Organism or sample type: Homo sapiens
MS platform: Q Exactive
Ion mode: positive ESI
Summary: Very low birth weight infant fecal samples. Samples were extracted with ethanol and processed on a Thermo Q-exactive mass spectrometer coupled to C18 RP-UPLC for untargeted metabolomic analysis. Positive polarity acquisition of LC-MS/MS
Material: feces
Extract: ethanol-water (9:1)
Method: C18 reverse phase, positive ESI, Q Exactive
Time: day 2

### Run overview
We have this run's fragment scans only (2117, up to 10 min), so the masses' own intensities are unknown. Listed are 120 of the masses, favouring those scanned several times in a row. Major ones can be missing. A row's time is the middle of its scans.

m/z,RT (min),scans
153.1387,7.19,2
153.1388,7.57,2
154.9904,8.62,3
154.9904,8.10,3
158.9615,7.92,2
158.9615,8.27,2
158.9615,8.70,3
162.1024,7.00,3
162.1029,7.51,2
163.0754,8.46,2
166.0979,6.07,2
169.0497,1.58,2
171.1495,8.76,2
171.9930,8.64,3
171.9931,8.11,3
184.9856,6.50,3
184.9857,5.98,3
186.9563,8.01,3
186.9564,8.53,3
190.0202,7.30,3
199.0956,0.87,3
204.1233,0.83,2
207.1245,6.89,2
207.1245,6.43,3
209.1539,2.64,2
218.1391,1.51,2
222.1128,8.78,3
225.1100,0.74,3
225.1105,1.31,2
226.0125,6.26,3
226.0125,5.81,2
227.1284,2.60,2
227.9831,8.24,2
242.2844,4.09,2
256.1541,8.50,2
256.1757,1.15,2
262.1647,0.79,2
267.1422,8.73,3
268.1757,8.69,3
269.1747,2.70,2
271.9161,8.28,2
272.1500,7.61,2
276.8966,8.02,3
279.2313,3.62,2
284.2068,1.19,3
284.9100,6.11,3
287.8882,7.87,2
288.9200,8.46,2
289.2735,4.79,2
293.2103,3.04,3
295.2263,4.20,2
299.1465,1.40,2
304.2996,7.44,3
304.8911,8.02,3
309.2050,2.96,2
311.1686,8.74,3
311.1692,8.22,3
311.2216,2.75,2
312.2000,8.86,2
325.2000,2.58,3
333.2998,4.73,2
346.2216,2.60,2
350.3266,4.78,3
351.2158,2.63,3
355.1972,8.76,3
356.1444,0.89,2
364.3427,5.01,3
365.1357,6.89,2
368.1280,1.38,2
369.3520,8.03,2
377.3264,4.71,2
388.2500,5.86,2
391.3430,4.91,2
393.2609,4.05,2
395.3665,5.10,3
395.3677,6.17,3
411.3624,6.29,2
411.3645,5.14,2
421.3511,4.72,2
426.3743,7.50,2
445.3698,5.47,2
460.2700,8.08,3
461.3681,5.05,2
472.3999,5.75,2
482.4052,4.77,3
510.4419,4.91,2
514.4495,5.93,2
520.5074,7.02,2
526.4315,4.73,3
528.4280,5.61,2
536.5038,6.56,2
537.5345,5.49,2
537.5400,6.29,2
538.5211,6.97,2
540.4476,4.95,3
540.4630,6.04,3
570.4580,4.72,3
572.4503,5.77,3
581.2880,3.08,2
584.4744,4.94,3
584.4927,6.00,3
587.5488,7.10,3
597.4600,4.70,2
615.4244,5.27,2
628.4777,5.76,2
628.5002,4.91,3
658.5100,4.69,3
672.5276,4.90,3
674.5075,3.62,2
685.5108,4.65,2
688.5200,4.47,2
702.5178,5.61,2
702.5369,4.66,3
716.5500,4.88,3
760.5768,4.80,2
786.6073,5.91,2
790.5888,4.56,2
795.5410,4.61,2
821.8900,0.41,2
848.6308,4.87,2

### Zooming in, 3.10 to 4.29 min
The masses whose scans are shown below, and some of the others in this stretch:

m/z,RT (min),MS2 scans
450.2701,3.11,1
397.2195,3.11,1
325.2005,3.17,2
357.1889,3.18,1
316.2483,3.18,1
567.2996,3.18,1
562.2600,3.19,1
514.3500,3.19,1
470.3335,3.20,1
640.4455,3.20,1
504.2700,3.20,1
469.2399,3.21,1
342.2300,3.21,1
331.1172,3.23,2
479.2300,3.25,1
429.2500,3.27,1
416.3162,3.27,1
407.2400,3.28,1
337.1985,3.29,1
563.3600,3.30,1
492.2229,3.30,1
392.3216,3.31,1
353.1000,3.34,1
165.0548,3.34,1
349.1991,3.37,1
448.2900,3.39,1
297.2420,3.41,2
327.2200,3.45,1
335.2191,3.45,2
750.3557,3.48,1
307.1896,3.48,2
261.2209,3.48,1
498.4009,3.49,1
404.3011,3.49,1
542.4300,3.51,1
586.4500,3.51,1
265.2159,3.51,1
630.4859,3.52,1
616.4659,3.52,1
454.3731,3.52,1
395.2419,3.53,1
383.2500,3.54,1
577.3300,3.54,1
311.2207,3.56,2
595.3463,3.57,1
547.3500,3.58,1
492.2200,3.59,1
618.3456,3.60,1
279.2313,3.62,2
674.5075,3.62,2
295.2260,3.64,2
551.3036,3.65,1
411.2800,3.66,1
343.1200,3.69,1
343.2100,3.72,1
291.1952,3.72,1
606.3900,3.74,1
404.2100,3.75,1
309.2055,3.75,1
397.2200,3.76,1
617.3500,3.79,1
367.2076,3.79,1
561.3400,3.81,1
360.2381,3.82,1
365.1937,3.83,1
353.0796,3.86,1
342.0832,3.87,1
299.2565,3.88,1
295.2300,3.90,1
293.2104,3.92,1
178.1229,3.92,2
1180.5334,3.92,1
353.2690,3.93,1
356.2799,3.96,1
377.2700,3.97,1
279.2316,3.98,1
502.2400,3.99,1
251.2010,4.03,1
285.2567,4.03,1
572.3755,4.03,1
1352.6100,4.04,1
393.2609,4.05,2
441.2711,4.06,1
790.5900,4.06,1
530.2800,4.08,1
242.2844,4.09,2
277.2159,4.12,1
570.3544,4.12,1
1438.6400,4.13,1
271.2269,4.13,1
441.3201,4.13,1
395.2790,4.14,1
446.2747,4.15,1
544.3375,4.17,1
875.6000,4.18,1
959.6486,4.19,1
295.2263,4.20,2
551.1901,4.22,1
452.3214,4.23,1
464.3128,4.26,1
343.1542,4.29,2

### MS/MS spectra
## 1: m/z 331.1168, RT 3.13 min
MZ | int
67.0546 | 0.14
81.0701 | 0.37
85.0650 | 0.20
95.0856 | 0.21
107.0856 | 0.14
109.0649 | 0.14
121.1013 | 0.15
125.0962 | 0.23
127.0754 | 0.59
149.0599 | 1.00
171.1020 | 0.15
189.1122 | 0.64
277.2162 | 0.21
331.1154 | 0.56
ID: Best ion formula, uncertain: C18H19O6+. This scan alone may not settle the call.
Peak formulas, by exact mass: 67.0546: C5H7+; 81.0701: C6H9+; 85.0650: C5H9O+; 95.0856: C7H11+; 107.0856: C8H11+; 109.0649: C7H9O+; 121.1013: C9H13+; 125.0962: C8H13O+; 127.0754: C7H11O2+; 149.0599: C9H9O2+; 331.1154: precursor

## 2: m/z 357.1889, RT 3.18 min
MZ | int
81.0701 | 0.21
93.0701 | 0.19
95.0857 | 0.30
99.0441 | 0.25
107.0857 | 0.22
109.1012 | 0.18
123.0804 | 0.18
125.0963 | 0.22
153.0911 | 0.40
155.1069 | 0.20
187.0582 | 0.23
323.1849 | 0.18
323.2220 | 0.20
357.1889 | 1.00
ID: C16H30NaO7+; most likely C16H30O7 as [M+Na]+. No structure assigned.
Peak formulas, by exact mass: 81.0701: C6H9+; 93.0701: C7H9+; 95.0857: C7H11+; 99.0441: C5H7O2+; 107.0857: C8H11+; 109.1012: C8H13+; 123.0804: C8H11O+; 125.0963: C8H13O+; 153.0911: C9H13O2+; 155.1069: C9H15O2+; 187.0582: C6H12NaO5+; 357.1889: precursor

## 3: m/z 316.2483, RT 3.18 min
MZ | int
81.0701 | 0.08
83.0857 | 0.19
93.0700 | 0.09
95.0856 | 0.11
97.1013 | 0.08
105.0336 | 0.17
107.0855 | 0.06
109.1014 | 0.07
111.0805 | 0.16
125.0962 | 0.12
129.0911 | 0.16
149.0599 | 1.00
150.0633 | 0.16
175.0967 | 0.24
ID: Ion formula C17H34NO4+; adduct and structure open. This scan alone may not settle the call.
Peak formulas, by exact mass: 81.0701: C6H9+; 83.0857: C6H11+; 93.0700: C7H9+; 95.0856: C7H11+; 97.1013: C7H13+; 105.0336: C7H5O+; 107.0855: C8H11+; 109.1014: C8H13+; 111.0805: C7H11O+; 125.0962: C8H13O+; 129.0911: C7H13O2+; 149.0599: C9H9O2+; 175.0967: C8H15O4+

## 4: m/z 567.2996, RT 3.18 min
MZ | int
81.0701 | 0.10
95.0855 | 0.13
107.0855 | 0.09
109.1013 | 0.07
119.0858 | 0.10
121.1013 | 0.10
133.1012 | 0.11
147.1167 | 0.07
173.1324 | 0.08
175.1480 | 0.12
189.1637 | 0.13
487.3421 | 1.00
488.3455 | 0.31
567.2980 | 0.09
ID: Precursor loses SO3 to 487.3421. By mass alone: 173.1324 C13H17+, 147.1167 C11H15+, 133.1012 C10H13+, 121.1013 C9H13+, 119.0858 C9H11+, 109.1013 C8H13+, 107.0855 C8H11+, 95.0855 C7H11+, 81.0701 C6H9+. No confident formula. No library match.

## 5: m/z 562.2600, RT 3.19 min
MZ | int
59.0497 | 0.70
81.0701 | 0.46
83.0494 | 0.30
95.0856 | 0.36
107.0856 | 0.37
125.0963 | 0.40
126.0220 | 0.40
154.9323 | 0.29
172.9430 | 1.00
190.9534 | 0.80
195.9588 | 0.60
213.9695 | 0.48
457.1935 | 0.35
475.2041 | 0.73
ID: By mass alone: 107.0856 C8H11+, 95.0856 C7H11+, 81.0701 C6H9+, 59.0497 C3H7O+. No confident formula. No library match.

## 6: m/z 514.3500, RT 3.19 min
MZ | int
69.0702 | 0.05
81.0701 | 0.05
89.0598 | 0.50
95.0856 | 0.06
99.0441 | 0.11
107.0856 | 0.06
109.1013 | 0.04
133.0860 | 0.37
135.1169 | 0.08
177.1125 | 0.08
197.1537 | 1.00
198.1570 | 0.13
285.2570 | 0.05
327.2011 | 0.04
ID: By mass alone: 135.1169 C10H15+, 107.0856 C8H11+, 95.0856 C7H11+, 89.0598 C4H9O2+, 81.0701 C6H9+. No confident formula. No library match.

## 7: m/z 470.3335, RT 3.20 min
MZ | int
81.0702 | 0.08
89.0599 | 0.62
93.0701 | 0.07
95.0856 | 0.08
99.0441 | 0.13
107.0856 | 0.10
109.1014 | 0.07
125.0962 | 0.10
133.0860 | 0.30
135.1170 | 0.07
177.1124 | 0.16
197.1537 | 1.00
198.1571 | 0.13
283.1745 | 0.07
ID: By mass alone: 135.1170 C10H15+, 109.1014 C8H13+, 107.0856 C8H11+, 95.0856 C7H11+, 93.0701 C7H9+, 89.0599 C4H9O2+, 81.0702 C6H9+. Tentative formulas, best first: C22H48NO9+ 0.17. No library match.

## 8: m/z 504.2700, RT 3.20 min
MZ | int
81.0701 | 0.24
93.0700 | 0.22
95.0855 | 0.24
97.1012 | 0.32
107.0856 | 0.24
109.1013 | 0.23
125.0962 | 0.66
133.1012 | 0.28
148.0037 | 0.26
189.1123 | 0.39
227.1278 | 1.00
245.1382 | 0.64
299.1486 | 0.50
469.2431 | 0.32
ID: By mass alone: 133.1012 C10H13+, 109.1013 C8H13+, 107.0856 C8H11+, 97.1012 C7H13+, 95.0855 C7H11+, 93.0700 C7H9+, 81.0701 C6H9+. Tentative formulas, best first: C26H38N3O7+ 0.09. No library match.

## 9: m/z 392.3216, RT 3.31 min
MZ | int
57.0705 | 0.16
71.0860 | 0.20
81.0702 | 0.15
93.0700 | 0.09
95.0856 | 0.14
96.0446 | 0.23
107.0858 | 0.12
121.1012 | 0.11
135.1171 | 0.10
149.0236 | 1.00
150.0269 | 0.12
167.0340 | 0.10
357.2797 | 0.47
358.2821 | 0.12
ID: By mass alone: 135.1171 C10H15+, 121.1012 C9H13+, 107.0858 C8H11+, 95.0856 C7H11+, 93.0700 C7H9+, 81.0702 C6H9+, 71.0860 C5H11+, 57.0705 C4H9+. No confident formula. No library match.

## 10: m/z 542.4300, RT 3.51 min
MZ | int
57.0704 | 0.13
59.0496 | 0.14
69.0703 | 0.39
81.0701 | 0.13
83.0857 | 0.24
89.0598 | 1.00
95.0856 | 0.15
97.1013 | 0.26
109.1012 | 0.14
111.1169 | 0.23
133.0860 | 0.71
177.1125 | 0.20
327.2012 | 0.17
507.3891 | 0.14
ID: C27H60NO9+; most likely C27H56O9 as [M+NH4]+. No structure assigned. Likely class: Organooxygen compounds.
Structure candidates for C27H56O9 [M+NH4]+, most likely first: CCCCCCCCCCCC(O)COCCOCCOCCOCCOCCOCCOCCO (in silico): 0.09; CCCCCCCCCCCCOCOCCOCCOCCOCCOCCOCCOCCO: 0.05; not listed: 0.86
Peak formulas, by exact mass: 57.0704: C4H9+; 59.0496: C3H7O+; 69.0703: C5H9+; 81.0701: C6H9+; 83.0857: C6H11+; 89.0598: C4H9O2+; 95.0856: C7H11+; 97.1013: C7H13+; 109.1012: C8H13+; 111.1169: C8H15+; 133.0860: C6H13O3+; 177.1125: C8H17O4+; 327.2012: C14H31O8+; 507.3891: C27H55O8+ (H2O + NH3 lost)

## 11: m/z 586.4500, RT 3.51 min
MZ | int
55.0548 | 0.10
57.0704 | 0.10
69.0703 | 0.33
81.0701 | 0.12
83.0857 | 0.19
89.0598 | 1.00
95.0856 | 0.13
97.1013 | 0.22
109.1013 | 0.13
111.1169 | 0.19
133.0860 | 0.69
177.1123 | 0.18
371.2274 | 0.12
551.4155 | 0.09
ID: C29H64NO10+; most likely C29H60O10 as [M+NH4]+. No structure assigned.
Structure candidates for C29H60O10 [M+NH4]+, most likely first: CCCCCCCCCCCC(O)COCCOCCOCCOCCOCCOCCOCCOCCO (in silico): 0.11; CCCCCCCCCCCOCCOCCOCCOCCOCCOCCOCCOCCOCCO: 0.05; not listed: 0.84
Peak formulas, by exact mass: 55.0548: C4H7+; 57.0704: C4H9+; 69.0703: C5H9+; 81.0701: C6H9+; 83.0857: C6H11+; 89.0598: C4H9O2+; 95.0856: C7H11+; 97.1013: C7H13+; 109.1013: C8H13+; 111.1169: C8H15+; 133.0860: C6H13O3+; 177.1123: C8H17O4+; 371.2274: C16H35O9+; 551.4155: C29H59O9+ (H2O + NH3 lost)

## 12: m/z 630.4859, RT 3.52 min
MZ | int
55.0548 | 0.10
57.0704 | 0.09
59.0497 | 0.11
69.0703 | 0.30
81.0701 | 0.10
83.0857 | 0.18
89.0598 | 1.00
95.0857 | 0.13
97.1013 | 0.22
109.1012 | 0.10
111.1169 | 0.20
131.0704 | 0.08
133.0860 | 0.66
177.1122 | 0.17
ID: By mass alone: 111.1169 C8H15+, 109.1012 C8H13+, 97.1013 C7H13+, 95.0857 C7H11+, 89.0598 C4H9O2+, 83.0857 C6H11+, 81.0701 C6H9+, 69.0703 C5H9+, 59.0497 C3H7O+, 57.0704 C4H9+, 55.0548 C4H7+. No confident formula. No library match.

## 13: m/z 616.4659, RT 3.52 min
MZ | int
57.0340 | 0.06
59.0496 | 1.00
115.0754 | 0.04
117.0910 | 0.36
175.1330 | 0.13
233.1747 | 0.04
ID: Likely PPG (10), CC(O)COC(C)COC(C)COC(C)COC(C)COC(C)COC(C)COC(C)COC(C)COC(C)CO (C30H62O11, [M+NH4]+). Likely class: Organooxygen compounds.
Structure candidates for C30H62O11 [M+NH4]+, most likely first: PPG (10), CC(O)COC(C)COC(C)COC(C)COC(C)COC(C)COC(C)COC(C)COC(C)COC(C)CO: 0.81; CC(O)COC(C)COC(C)COC(C)COC(C)COCC(C)OCC(C)OCC(C)OCC(C)OCC(C)O: 0.06; not listed: 0.13
Peak formulas, by exact mass: 57.0340: C3H5O+; 59.0496: C3H7O+; 115.0754: C6H11O2+; 117.0910: C6H13O2+; 175.1330: C9H19O3+; 233.1747: C12H25O4+

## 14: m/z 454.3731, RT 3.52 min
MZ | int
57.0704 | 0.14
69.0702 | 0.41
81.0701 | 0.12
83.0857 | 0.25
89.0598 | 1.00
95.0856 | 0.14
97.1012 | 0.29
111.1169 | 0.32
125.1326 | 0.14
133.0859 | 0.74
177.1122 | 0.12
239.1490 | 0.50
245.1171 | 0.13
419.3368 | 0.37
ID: C23H52NO7+; most likely C23H48O7 as [M+NH4]+. No structure assigned.
Peak formulas, by exact mass: 57.0704: C4H9+; 69.0702: C5H9+; 81.0701: C6H9+; 83.0857: C6H11+; 89.0598: C4H9O2+; 95.0856: C7H11+; 97.1012: C7H13+; 111.1169: C8H15+; 125.1326: C9H17+; 133.0859: C6H13O3+; 177.1122: C8H17O4+; 239.1490: C10H23O6+; 419.3368: C23H47O6+ (H2O + NH3 lost)

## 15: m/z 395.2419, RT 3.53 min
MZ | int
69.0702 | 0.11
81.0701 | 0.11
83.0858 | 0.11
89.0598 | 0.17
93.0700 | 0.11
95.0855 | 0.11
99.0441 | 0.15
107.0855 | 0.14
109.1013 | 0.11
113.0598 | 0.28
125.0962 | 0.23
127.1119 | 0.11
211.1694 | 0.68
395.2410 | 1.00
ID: Best ion formula, uncertain: C20H36NaO6+. Another ion of the same compound would help confirm this.
Peak formulas, by exact mass: 69.0702: C5H9+; 81.0701: C6H9+; 83.0858: C6H11+; 89.0598: C4H9O2+; 93.0700: C7H9+; 95.0855: C7H11+; 99.0441: C5H7O2+; 107.0855: C8H11+; 109.1013: C8H13+; 113.0598: C6H9O2+; 125.0962: C8H13O+; 127.1119: C8H15O+; 211.1694: C13H23O2+; 395.2410: precursor

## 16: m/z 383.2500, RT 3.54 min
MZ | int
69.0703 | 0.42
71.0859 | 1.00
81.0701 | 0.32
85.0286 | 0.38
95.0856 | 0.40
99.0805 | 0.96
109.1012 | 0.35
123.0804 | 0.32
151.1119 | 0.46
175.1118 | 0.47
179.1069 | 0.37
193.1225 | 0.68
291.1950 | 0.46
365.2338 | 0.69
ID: By mass alone: 109.1012 C8H13+, 95.0856 C7H11+, 85.0286 C4H5O2+, 81.0701 C6H9+, 71.0859 C5H11+, 69.0703 C5H9+. No confident formula. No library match.

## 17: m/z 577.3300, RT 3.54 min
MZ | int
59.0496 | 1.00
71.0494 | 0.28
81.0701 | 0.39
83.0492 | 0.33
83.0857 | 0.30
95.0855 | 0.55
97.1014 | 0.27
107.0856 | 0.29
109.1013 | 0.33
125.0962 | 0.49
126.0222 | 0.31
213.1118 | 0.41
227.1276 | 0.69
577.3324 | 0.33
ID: By mass alone: 109.1013 C8H13+, 107.0856 C8H11+, 97.1014 C7H13+, 95.0855 C7H11+, 83.0857 C6H11+, 81.0701 C6H9+, 59.0496 C3H7O+. Tentative formulas, best first: C32H50O7P+ 0.24. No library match.

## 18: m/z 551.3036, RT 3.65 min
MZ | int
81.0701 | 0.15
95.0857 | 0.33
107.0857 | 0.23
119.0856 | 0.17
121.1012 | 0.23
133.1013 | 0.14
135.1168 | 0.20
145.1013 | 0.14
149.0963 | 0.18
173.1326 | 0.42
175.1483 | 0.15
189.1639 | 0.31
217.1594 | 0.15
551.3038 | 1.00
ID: C30H47O7S+; most likely C30H46O7S as [M+H]+. No structure assigned. Likely class: Prenol lipids.
Structure candidates for C30H46O7S [M+H]+, most likely first: CC1(C(=O)O)CCC2(C)CCC3(C)C(=CC(=O)C4C5(C)CCC(OS(=O)(=O)O)C(C)(C)C5CCC43C)C2C1 (in silico): 0.19; not listed: 0.81
Peak formulas, by exact mass: 81.0701: C6H9+; 95.0857: C7H11+; 107.0857: C8H11+; 119.0856: C9H11+; 121.1012: C9H13+; 133.1013: C10H13+; 135.1168: C10H15+; 145.1013: C11H13+; 149.0963: C10H13O+; 173.1326: C13H17+; 175.1483: C13H19+; 189.1639: C14H21+; 217.1594: C15H21O+; 551.3038: precursor

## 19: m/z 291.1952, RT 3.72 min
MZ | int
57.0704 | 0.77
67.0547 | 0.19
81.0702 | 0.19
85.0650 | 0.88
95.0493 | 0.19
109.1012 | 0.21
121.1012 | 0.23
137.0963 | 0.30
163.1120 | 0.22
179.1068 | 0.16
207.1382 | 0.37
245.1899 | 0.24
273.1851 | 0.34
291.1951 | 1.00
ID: Ion formula C18H27O3+; adduct and structure open.
Peak formulas, by exact mass: 57.0704: C4H9+; 67.0547: C5H7+; 81.0702: C6H9+; 85.0650: C5H9O+; 95.0493: C6H7O+; 109.1012: C8H13+; 121.1012: C9H13+; 137.0963: C9H13O+; 163.1120: C11H15O+; 179.1068: C11H15O2+; 207.1382: C13H19O2+ (C5H8O lost); 245.1899: C17H25O+ (CH2O2 lost); 273.1851: C18H25O2+ (H2O lost); 291.1951: precursor

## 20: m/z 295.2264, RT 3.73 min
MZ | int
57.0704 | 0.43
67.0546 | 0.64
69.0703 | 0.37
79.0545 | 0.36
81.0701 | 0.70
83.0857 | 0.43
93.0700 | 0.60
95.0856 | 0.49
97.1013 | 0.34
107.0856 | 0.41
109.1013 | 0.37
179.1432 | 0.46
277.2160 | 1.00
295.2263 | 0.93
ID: Ion formula C18H31O3+; adduct and structure open.
Peak formulas, by exact mass: 57.0704: C4H9+; 67.0546: C5H7+; 69.0703: C5H9+; 79.0545: C6H7+; 81.0701: C6H9+; 83.0857: C6H11+; 93.0700: C7H9+; 95.0856: C7H11+; 97.1013: C7H13+; 107.0856: C8H11+; 109.1013: C8H13+; 179.1432: C12H19O+; 277.2160: C18H29O2+ (H2O lost); 295.2263: precursor

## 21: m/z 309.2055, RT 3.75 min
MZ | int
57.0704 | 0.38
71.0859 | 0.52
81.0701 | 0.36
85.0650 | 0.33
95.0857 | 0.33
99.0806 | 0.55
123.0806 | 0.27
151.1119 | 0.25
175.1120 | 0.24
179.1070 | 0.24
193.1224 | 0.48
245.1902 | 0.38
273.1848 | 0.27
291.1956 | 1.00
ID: A weak lead: FA 18:4;O2, C18H28O4, [M+H]+.
Peak formulas, by exact mass: 57.0704: C4H9+; 71.0859: C5H11+; 81.0701: C6H9+; 85.0650: C5H9O+; 95.0857: C7H11+; 99.0806: C6H11O+; 123.0806: C8H11O+; 151.1119: C10H15O+; 175.1120: C12H15O+; 179.1070: C11H15O2+; 193.1224: C12H17O2+; 245.1902: C17H25O+ (CH2O2 + H2O lost); 273.1848: C18H25O2+ (2 H2O lost); 291.1956: C18H27O3+ (H2O lost)

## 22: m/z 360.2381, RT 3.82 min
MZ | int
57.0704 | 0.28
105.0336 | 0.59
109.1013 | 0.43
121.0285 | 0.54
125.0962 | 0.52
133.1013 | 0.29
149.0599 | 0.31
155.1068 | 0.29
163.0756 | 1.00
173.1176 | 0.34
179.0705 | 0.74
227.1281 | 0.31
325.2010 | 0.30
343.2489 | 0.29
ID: Ion formula C18H34NO6+; adduct and structure open.
Peak formulas, by exact mass: 57.0704: C4H9+; 105.0336: C7H5O+; 109.1013: C8H13+; 121.0285: C7H5O2+; 125.0962: C8H13O+; 133.1013: C10H13+; 149.0599: C9H9O2+; 155.1068: C9H15O2+; 163.0756: C10H11O2+; 173.1176: C9H17O3+; 179.0705: C10H11O3+; 227.1281: C12H19O4+; 325.2010: C18H29O5+ (H2O + NH3 lost)

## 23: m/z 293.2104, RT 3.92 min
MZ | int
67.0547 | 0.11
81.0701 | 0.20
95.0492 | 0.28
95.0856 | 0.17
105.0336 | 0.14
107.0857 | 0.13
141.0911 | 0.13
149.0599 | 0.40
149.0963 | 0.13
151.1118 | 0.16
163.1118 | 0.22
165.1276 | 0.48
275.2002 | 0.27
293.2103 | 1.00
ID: Ion formula C18H29O3+; adduct and structure open.
Peak formulas, by exact mass: 67.0547: C5H7+; 81.0701: C6H9+; 95.0492: C6H7O+; 95.0856: C7H11+; 105.0336: C7H5O+; 107.0857: C8H11+; 141.0911: C8H13O2+; 149.0599: C9H9O2+; 149.0963: C10H13O+; 151.1118: C10H15O+; 163.1118: C11H15O+; 165.1276: C11H17O+; 275.2002: C18H27O2+ (H2O lost); 293.2103: precursor

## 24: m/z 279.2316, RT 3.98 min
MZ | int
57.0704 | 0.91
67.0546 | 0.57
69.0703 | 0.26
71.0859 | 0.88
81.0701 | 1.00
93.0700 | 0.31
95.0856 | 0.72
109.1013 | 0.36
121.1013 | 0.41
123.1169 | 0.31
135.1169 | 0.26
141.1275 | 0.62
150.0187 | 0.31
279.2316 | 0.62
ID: Ion formula C18H31O2+; adduct and structure open.
Peak formulas, by exact mass: 57.0704: C4H9+; 67.0546: C5H7+; 69.0703: C5H9+; 71.0859: C5H11+; 81.0701: C6H9+; 93.0700: C7H9+; 95.0856: C7H11+; 109.1013: C8H13+; 121.1013: C9H13+; 123.1169: C9H15+; 135.1169: C10H15+; 141.1275: C9H17O+; 279.2316: precursor

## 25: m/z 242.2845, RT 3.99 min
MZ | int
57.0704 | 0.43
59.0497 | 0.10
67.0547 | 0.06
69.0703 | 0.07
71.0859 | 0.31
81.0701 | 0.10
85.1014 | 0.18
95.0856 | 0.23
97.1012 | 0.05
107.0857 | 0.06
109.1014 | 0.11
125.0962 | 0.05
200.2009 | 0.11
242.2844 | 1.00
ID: Ion formula C16H36N+; adduct and structure open. Likely class: Organonitrogen compounds.
Peak formulas, by exact mass: 57.0704: C4H9+; 69.0703: C5H9+; 71.0859: C5H11+; 85.1014: C6H13+; 97.1012: C7H13+; 242.2844: precursor

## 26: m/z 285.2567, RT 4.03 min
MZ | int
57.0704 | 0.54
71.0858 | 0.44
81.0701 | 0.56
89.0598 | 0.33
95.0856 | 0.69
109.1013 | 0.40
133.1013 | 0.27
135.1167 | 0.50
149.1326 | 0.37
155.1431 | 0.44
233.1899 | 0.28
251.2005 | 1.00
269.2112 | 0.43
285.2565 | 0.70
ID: By mass alone: 149.1326 C11H17+, 135.1167 C10H15+, 133.1013 C10H13+, 109.1013 C8H13+, 95.0856 C7H11+, 81.0701 C6H9+, 71.0858 C5H11+, 57.0704 C4H9+. No confident formula. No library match.

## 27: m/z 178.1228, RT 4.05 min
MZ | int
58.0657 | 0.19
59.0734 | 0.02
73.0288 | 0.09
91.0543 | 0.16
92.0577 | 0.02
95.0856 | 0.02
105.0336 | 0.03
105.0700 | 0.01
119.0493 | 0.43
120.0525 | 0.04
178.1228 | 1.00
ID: Ion formula C11H16NO+; adduct and structure open.
Structure candidates for C11H16NO [M]+, most likely first: (2-formylphenyl)methyl-trimethylazanium, C[N+](C)(C)Cc1ccccc1C=O: 0.16; trimethyl(phenacyl)azanium, C[N+](C)(C)CC(=O)c1ccccc1: 0.09; (3-formylphenyl)methyl-trimethylazanium, C[N+](C)(C)Cc1cccc(C=O)c1: 0.06; not listed: 0.69
Peak formulas, by exact mass: 58.0657: C3H8N+; 91.0543: C7H7+ (C4H9NO lost); 105.0336: C7H5O+ (C4H11N lost); 119.0493: C8H7O+ (C3H9N lost); 178.1228: precursor

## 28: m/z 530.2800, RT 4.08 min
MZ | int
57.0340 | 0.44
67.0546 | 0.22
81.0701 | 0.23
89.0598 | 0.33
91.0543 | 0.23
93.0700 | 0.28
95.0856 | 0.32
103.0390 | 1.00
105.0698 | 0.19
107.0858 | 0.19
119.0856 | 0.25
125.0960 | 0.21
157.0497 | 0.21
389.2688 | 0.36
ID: By mass alone: 119.0856 C9H11+, 107.0858 C8H11+, 105.0698 C8H9+, 103.0390 C4H7O3+, 95.0856 C7H11+, 93.0700 C7H9+, 91.0543 C7H7+, 89.0598 C4H9O2+, 81.0701 C6H9+, 67.0546 C5H7+, 57.0340 C3H5O+. Tentative formulas, best first: C26H44NO8S+ 0.10. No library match.

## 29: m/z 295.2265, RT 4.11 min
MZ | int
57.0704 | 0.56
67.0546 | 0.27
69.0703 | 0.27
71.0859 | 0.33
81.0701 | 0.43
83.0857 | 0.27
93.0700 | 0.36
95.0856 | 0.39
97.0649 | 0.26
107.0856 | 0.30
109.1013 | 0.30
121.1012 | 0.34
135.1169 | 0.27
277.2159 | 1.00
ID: Ion formula C18H31O3+; adduct and structure open.
Peak formulas, by exact mass: 57.0704: C4H9+; 67.0546: C5H7+; 69.0703: C5H9+; 71.0859: C5H11+; 81.0701: C6H9+; 83.0857: C6H11+; 93.0700: C7H9+; 95.0856: C7H11+; 97.0649: C6H9O+; 107.0856: C8H11+; 109.1013: C8H13+; 121.1012: C9H13+; 135.1169: C10H15+; 277.2159: C18H29O2+ (H2O lost)

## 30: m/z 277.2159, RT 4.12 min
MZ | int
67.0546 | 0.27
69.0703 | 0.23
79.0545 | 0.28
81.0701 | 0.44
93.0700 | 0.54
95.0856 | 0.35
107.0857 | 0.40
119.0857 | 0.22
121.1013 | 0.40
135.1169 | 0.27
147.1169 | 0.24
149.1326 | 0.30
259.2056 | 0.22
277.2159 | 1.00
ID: Ion formula C18H29O2+; adduct and structure open.
Peak formulas, by exact mass: 67.0546: C5H7+; 69.0703: C5H9+; 79.0545: C6H7+; 81.0701: C6H9+; 93.0700: C7H9+; 95.0856: C7H11+; 107.0857: C8H11+; 119.0857: C9H11+; 121.1013: C9H13+; 135.1169: C10H15+; 147.1169: C11H15+; 149.1326: C11H17+; 259.2056: C18H27O+ (H2O lost); 277.2159: precursor

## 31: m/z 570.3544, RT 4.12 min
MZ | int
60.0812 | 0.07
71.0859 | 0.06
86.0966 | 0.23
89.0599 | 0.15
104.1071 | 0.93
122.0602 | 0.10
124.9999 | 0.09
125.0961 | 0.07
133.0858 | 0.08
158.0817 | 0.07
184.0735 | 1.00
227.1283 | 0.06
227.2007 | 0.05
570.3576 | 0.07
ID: LPC 22:5, C30H52NO7P, [M+H]+; lysophosphatidylcholine by its class-specific fragments.
Peak formulas, by exact mass: 60.0812: C3H10N+; 71.0859: C5H11+; 86.0966: C5H12N+; 104.1071: C5H14NO+; 122.0602: C7H8NO+; 124.9999: C2H6O4P+; 125.0961: C8H13O+; 158.0817: C7H12NO3+; 184.0735: C5H15NO4P+; 227.1283: C12H19O4+; 227.2007: C14H27O2+; 570.3576: precursor

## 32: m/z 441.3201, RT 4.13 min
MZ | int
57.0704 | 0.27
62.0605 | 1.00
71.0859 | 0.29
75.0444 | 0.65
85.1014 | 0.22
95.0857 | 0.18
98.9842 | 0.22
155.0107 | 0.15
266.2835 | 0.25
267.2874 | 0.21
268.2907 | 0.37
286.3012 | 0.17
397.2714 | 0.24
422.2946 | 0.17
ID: By mass alone: 95.0857 C7H11+, 85.1014 C6H13+, 75.0444 C3H7O2+, 71.0859 C5H11+, 62.0605 C2H8NO+, 57.0704 C4H9+. No confident formula. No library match.

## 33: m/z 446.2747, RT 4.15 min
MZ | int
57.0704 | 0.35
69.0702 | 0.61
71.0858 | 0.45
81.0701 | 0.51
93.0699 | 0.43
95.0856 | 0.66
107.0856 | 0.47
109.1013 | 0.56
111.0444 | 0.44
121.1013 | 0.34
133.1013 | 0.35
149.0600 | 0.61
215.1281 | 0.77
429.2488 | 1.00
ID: Ion formula C22H40NO8+; adduct and structure open.
Peak formulas, by exact mass: 57.0704: C4H9+; 69.0702: C5H9+; 71.0858: C5H11+; 81.0701: C6H9+; 93.0699: C7H9+; 95.0856: C7H11+; 107.0856: C8H11+; 109.1013: C8H13+; 111.0444: C6H7O2+; 121.1013: C9H13+; 133.1013: C10H13+; 149.0600: C9H9O2+; 215.1281: C11H19O4+; 429.2488: C22H37O8+ (NH3 lost)

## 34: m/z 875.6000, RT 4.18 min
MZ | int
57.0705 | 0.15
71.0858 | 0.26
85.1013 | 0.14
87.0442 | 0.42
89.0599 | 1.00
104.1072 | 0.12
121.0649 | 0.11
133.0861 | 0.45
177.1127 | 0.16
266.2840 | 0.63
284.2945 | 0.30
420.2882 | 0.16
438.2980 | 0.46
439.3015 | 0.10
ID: By mass alone: 104.1072 C5H14NO+, 89.0599 C4H9O2+, 87.0442 C4H7O2+, 85.1013 C6H13+, 71.0858 C5H11+, 57.0705 C4H9+. No confident formula. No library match.

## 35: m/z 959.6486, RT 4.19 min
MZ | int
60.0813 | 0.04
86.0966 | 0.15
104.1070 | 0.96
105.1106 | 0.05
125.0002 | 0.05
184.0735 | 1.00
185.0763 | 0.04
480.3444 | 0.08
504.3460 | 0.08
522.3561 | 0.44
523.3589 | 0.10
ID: By mass alone: 104.1070 C5H14NO+, 86.0966 C5H12N+. No confident formula. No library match.

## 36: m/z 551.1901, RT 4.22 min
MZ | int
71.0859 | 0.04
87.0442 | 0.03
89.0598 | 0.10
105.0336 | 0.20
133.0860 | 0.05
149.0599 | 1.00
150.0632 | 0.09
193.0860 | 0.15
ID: Ion formula C30H31O10+; adduct and structure open. Likely class: Benzene and substituted derivatives.
Peak formulas, by exact mass: 89.0598: C4H9O2+; 105.0336: C7H5O+; 133.0860: C6H13O3+; 149.0599: C9H9O2+; 193.0860: C11H13O3+

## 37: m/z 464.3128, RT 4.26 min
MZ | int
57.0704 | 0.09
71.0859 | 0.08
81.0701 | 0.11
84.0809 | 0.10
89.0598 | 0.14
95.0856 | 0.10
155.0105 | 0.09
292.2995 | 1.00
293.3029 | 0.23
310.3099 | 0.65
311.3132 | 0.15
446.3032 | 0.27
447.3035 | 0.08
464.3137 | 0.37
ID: C23H47NO6P+; most likely C23H46NO6P as [M+H]+. No structure assigned. Likely class: Glycerophospholipids.
Structure candidates for C23H46NO6P [M+H]+, most likely first: CCCCCC=CCC=CCCCCCCCCNCCOP(=O)(O)OCC(O)CO (in silico): 0.13; not listed: 0.87
Peak formulas, by exact mass: 57.0704: C4H9+; 71.0859: C5H11+; 81.0701: C6H9+; 84.0809: C5H10N+; 95.0856: C7H11+; 155.0105: C3H8O5P+; 292.2995: C20H38N+; 310.3099: C20H40NO+; 446.3032: C23H45NO5P+ (H2O lost); 464.3137: precursor

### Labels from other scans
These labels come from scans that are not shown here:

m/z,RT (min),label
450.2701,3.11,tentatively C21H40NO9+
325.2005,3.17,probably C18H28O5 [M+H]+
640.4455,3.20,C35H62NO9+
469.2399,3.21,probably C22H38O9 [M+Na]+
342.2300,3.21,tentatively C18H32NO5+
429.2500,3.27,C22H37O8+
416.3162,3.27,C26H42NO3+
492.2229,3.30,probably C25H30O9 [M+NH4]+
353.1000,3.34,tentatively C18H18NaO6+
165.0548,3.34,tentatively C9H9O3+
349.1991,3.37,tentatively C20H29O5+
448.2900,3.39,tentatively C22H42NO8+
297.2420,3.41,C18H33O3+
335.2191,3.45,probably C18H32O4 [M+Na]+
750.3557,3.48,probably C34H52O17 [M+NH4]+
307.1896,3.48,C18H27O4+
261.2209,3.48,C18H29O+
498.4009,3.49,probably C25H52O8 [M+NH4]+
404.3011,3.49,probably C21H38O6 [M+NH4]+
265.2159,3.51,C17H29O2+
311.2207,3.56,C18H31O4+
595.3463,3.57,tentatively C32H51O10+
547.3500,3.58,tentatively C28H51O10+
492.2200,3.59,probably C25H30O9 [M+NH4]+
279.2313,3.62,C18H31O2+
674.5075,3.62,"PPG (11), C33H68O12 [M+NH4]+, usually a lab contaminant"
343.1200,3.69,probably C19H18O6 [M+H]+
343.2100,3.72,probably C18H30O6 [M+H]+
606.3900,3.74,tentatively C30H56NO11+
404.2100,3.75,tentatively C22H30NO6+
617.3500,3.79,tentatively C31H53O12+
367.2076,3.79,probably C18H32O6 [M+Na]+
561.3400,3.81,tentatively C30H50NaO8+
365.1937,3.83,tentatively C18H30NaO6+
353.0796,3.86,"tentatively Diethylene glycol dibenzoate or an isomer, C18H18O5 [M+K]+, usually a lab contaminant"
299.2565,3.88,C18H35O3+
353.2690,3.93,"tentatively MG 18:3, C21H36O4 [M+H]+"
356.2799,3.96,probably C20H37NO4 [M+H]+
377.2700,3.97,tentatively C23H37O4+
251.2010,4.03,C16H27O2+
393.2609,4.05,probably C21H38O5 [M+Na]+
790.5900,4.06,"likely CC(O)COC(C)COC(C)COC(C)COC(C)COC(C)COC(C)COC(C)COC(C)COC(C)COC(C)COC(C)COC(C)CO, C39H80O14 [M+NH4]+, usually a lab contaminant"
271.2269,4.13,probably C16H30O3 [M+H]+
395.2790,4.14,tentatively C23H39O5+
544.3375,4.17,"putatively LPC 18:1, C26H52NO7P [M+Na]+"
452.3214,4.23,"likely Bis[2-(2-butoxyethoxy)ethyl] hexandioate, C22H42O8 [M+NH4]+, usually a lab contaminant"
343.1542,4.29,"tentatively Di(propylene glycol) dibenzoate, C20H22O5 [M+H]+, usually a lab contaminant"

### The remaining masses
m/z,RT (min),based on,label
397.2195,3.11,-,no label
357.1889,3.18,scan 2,probably C16H30O7 [M+Na]+
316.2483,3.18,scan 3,probably C17H34NO4+
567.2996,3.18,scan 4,no label
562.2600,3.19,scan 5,no label
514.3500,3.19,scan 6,no label
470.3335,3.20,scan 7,no label
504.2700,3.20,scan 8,no label
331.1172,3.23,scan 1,tentatively C18H19O6+
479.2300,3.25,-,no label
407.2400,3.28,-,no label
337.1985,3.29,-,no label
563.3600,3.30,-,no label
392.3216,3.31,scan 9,no label
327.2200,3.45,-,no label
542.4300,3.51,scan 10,probably C27H56O9 [M+NH4]+
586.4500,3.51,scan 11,probably C29H60O10 [M+NH4]+
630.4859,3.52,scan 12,no label
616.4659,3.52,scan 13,"likely PPG (10), C30H62O11 [M+NH4]+, usually a lab contaminant"
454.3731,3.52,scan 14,probably C23H48O7 [M+NH4]+
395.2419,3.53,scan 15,tentatively C20H36NaO6+
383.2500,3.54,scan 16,no label
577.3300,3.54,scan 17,no label
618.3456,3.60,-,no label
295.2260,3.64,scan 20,C18H31O3+
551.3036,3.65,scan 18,probably C30H46O7S [M+H]+
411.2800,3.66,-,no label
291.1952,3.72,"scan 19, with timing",probably [M+H-H2O]+ of the molecule that gives 309.2055 (tentatively FA 18:4;O2)
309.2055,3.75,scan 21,"tentatively FA 18:4;O2, C18H28O4 [M+H]+"
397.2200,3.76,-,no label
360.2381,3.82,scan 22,C18H34NO6+
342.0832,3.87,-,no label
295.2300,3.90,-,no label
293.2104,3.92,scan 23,C18H29O3+
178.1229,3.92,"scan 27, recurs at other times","C11H16NO+ (perhaps background, or a peak's tail)"
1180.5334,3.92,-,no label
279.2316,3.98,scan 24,C18H31O2+
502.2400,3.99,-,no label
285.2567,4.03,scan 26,no label
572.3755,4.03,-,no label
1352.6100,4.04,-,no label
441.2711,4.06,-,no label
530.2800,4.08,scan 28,no label
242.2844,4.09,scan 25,C16H36N+
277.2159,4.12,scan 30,C18H29O2+
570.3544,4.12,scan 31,"LPC 22:5, C30H52NO7P [M+H]+"
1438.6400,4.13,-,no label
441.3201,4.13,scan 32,no label
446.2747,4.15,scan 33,C22H40NO8+
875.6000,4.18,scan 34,no label
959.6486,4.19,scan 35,no label
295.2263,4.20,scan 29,C18H31O3+
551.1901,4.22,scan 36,C30H31O10+
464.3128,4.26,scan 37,probably C23H46NO6P [M+H]+

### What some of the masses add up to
- At 3.75 min, 2 masses probably come from one molecule, tentatively FA 18:4;O2 (C18H28O4): 309.2055 [M+H]+ and 291.1952 [M+H-H2O]+.